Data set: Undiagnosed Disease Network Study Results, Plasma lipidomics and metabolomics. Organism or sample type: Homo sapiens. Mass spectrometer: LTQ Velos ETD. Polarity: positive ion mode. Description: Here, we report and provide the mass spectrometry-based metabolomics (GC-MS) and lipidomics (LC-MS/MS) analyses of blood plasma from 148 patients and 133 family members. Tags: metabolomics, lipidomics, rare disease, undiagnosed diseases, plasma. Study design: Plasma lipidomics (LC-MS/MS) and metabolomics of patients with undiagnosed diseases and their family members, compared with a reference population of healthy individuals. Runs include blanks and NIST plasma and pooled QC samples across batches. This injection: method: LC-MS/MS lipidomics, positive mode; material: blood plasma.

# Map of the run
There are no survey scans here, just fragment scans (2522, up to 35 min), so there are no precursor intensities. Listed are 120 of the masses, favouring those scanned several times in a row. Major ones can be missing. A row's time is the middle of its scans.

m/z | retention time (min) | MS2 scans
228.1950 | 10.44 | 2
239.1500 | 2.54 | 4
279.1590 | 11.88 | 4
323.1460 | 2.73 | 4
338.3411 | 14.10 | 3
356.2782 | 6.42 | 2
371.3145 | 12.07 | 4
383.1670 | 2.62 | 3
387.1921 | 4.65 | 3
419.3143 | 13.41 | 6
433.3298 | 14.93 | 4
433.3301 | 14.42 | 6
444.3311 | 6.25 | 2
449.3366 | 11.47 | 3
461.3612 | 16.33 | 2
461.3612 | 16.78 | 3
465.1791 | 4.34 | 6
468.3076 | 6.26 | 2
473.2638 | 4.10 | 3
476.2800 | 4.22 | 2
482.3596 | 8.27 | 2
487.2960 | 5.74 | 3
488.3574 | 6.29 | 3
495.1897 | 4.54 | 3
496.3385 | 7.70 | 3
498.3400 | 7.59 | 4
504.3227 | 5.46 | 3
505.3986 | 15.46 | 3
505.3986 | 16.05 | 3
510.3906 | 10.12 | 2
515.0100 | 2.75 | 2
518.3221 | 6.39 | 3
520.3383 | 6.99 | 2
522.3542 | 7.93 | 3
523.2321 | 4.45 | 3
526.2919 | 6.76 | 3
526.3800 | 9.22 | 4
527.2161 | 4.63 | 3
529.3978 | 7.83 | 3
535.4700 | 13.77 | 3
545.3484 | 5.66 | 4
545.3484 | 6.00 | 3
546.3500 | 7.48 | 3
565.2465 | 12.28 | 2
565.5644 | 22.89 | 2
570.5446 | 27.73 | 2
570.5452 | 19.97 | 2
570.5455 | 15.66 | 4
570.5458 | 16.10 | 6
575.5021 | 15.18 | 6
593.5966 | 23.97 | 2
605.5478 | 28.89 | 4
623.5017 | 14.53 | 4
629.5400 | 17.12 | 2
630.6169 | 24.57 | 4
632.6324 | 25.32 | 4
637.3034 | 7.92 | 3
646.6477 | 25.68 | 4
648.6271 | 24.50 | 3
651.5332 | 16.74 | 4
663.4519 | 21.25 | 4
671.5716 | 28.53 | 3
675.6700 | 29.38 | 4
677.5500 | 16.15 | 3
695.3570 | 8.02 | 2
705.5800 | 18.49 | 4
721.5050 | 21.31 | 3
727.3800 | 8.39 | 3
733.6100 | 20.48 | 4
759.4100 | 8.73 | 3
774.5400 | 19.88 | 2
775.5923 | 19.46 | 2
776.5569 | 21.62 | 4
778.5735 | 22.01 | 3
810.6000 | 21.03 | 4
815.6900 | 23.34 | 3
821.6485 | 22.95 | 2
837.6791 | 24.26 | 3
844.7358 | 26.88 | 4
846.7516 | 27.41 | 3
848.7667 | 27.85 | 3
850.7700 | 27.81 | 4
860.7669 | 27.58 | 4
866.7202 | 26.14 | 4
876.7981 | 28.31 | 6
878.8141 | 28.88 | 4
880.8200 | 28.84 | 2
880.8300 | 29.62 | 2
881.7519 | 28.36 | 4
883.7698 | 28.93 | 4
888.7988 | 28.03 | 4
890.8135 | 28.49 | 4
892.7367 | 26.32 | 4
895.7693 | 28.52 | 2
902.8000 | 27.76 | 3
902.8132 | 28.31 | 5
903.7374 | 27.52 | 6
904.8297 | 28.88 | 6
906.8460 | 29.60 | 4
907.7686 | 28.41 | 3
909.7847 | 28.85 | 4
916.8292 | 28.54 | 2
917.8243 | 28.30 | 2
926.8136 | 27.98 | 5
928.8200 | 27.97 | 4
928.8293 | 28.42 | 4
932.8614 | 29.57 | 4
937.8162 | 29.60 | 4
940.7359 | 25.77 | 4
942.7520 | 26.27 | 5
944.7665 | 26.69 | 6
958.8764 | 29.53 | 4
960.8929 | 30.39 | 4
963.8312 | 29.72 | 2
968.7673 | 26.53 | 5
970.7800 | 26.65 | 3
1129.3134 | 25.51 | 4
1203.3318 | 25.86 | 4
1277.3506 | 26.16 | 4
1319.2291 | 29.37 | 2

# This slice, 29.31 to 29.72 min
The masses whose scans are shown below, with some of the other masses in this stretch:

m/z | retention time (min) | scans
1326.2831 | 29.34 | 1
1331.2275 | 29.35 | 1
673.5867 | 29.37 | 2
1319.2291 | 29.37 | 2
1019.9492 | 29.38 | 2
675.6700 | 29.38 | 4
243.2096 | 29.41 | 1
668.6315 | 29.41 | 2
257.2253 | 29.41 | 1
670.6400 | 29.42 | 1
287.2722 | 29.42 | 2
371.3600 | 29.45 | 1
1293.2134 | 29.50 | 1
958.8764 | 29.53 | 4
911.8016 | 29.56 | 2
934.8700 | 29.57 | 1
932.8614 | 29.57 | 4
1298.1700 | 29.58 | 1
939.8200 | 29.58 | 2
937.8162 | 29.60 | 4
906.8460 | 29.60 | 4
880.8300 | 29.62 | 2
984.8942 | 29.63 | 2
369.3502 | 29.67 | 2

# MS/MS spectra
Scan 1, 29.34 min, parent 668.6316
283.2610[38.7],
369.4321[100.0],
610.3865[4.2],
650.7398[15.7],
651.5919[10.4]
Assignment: Composition C45H82NO2+; not identified further. This scan alone may not settle the call.

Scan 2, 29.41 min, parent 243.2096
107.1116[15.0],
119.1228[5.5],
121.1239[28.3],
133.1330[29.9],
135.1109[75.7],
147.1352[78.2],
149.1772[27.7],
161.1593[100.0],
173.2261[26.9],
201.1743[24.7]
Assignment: Composition C18H27+; not identified further. This scan alone may not settle the call. Much of the strong signal is not assigned to this ion.

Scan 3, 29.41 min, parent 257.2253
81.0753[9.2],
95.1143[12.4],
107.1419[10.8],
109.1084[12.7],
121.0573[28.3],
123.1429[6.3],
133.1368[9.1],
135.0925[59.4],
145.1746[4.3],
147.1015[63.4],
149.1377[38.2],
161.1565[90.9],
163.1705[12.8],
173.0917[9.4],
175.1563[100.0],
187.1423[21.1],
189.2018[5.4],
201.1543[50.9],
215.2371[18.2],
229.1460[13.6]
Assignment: Composition C19H29+; not identified further. This scan alone may not settle the call. Much of the strong signal is not assigned to this ion.

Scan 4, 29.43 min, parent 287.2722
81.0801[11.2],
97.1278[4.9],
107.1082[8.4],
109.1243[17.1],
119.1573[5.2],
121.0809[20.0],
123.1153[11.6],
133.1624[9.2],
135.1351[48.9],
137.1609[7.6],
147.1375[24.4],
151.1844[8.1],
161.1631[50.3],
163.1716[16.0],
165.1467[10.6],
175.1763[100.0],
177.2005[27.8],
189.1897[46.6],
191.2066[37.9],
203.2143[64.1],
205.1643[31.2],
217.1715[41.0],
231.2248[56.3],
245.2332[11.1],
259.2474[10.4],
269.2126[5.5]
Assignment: Composition C21H35+; not identified further. This scan alone may not settle the call. Much of the strong signal is not assigned to this ion.

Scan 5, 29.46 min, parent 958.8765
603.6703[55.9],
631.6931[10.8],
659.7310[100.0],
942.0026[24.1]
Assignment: Best ion formula, uncertain: C61H116NO6+. Confidence 0.85.

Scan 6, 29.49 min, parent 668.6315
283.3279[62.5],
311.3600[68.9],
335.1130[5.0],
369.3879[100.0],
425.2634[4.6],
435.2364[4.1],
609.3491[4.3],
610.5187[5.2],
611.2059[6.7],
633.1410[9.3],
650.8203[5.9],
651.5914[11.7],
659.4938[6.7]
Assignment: Best ion formula, uncertain: C45H82NO2+. This scan alone may not settle the call. Much of the strong signal is not assigned to this ion.

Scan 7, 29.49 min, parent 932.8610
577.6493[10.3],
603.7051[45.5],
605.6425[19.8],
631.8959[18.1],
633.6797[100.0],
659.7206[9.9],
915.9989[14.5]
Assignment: Best ion formula, uncertain: C59H114NO6+. Confidence 0.81.

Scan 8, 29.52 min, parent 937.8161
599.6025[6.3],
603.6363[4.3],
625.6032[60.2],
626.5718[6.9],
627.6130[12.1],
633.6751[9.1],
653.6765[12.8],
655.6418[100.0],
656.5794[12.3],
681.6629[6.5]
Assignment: Composition C59H110NaO6+; not identified further. This scan alone may not settle the call.

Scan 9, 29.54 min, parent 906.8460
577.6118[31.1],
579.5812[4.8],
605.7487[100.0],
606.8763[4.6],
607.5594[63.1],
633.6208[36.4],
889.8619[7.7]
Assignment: Composition C57H112NO6+; not identified further.

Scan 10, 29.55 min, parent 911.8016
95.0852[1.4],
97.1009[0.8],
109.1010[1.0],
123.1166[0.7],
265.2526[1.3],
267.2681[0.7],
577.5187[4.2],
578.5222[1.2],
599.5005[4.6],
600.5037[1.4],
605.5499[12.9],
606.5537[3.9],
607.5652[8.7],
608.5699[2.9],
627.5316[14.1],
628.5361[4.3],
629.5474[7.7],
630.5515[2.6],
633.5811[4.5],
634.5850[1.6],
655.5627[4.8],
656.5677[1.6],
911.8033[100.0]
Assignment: C57H108NaO6+; most likely C57H108O6 as [M+Na]+. No structure assigned. Confidence 0.87. Class: Glycerolipids.
Peak assignments:
m/z 911.8033 C57H108NaO6+ precursor
m/z 655.5627 C41H76NaO4+
m/z 633.5811 C41H77O4+
m/z 627.5316 C39H72NaO4+
m/z 607.5652 C39H75O4+
m/z 605.5499 C39H73O4+
m/z 599.5005 C37H68NaO4+
m/z 577.5187 C37H69O4+
m/z 267.2681 C18H35O+
m/z 265.2526 C18H33O+
m/z 123.1166 C9H15+
m/z 109.1010 C8H13+
m/z 97.1009 C7H13+
m/z 95.0852 C7H11+

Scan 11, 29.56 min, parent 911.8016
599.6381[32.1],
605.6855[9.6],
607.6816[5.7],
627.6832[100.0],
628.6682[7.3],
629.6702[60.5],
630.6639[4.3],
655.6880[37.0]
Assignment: Composition C57H108NaO6+; not identified further. This scan alone may not settle the call.

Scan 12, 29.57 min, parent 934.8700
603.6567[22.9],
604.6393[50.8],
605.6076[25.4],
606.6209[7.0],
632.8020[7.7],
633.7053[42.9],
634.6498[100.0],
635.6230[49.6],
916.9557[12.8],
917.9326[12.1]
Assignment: Best ion formula, uncertain: C59H114NO6+. The selected precursor is its M+2 isotope peak. Confidence 0.57.

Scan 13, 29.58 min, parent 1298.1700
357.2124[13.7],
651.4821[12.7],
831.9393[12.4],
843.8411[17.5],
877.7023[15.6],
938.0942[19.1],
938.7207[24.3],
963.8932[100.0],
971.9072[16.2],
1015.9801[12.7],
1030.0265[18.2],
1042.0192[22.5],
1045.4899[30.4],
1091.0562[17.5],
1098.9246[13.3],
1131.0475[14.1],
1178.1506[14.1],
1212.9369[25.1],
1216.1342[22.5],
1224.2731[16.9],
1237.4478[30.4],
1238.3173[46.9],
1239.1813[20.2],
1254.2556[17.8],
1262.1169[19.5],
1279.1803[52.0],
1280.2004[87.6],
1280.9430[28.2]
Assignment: Best ion formula, uncertain: C90H153O4+. Another ion of the same compound would help confirm this.

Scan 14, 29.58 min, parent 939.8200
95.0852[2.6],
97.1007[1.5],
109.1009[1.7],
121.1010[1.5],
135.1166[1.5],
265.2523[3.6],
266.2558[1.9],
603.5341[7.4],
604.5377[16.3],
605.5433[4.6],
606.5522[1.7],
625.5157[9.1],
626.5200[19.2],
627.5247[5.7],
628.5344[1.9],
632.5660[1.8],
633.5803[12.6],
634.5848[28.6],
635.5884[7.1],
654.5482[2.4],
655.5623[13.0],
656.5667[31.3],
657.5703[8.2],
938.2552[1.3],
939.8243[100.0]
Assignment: Best ion formula, uncertain: C57H111O9+.

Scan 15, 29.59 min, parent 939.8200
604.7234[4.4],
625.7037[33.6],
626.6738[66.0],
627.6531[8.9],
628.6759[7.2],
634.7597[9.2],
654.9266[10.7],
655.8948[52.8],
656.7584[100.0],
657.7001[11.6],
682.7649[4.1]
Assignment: Best ion formula, uncertain: C59H110NaO6+. The selected precursor is its M+2 isotope peak.

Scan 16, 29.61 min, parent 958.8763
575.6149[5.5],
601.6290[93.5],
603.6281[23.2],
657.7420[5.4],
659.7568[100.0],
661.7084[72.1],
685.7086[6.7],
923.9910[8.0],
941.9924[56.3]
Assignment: Composition C61H116NO6+; not identified further. This scan alone may not settle the call. Confidence 0.97.
Peak assignments:
m/z 601.6290 C42H81O+

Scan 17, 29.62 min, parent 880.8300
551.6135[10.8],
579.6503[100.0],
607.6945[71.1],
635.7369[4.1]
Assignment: Best ion formula, uncertain: C55H110NO6+.

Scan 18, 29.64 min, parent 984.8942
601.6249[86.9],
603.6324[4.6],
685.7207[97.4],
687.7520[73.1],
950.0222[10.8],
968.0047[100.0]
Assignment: Composition C63H118NO6+; not identified further. Confidence 0.98. Class: Glycerolipids.
Peak assignments:
m/z 685.7207 C48H93O+
m/z 601.6249 C42H81O+

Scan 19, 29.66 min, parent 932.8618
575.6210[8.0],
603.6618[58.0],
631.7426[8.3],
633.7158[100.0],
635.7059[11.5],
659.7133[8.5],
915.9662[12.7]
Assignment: Best ion formula, uncertain: C59H114NO6+. Confidence 0.85.
Peak assignments:
m/z 635.7059 C44H91O+

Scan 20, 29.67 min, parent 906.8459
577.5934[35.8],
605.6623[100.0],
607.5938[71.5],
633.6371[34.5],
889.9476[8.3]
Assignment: Comes out with scan 10, and the two masses fit one molecule, C57H108O6, as [M+Na]+ there and [M+NH4]+ here. That would make the ion C57H112NO6+.

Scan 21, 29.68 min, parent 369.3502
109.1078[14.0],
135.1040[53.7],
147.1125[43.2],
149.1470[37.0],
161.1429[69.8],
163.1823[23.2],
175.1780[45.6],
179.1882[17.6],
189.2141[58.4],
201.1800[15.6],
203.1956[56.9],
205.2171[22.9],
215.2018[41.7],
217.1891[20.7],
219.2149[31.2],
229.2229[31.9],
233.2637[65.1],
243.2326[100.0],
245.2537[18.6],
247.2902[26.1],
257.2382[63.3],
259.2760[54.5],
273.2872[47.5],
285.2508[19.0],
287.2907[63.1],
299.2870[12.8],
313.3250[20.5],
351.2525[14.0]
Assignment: Best ion formula, uncertain: C27H45+. This scan alone may not settle the call. Much of the strong signal is not assigned to this ion.

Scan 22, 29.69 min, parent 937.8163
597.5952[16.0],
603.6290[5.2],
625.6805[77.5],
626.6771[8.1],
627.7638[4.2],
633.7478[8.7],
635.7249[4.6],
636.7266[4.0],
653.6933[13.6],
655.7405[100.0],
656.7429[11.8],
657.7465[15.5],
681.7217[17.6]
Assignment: Composition C59H110NaO6+; not identified further. This scan alone may not settle the call.

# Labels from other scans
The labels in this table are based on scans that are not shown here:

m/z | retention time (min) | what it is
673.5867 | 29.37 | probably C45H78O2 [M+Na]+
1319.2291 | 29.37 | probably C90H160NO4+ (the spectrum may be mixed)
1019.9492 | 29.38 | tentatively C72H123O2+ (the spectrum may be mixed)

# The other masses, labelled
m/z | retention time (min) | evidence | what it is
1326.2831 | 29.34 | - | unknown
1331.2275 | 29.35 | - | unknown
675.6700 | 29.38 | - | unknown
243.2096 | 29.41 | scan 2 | probably C18H27+ (the spectrum may be mixed)
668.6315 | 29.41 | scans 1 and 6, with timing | probably [M+NH4]+ of the molecule that gives 673.5867 (C45H78O2)
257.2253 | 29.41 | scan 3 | probably C19H29+ (the spectrum may be mixed)
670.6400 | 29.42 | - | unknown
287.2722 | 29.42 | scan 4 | probably C21H35+ (the spectrum may be mixed)
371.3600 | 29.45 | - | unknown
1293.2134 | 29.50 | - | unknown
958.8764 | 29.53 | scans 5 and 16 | tentatively C61H116NO6+
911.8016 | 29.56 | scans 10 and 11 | probably C57H108O6 [M+Na]+
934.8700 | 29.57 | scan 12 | perhaps an isotope peak of C59H114NO6+
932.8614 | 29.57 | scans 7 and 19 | tentatively C59H114NO6+
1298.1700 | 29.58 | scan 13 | tentatively C90H153O4+
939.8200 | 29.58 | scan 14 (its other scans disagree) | tentatively C57H111O9+
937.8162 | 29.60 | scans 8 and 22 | probably C59H110NaO6+
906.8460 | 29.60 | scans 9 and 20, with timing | probably [M+NH4]+ of the molecule that gives 911.8016 (C57H108O6)
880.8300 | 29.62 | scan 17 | tentatively C55H110NO6+
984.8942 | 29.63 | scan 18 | C63H118NO6+
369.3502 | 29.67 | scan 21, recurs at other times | tentatively C27H45+ (the spectrum may be mixed) (perhaps background, or a peak's tail)

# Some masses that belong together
- At 29.37 min, 2 masses probably come from one molecule, C45H78O2: 673.5867 [M+Na]+ and 668.6315 [M+NH4]+.
- At 29.56 min, 2 masses probably come from one molecule, C57H108O6: 911.8016 [M+Na]+ and 906.8460 [M+NH4]+.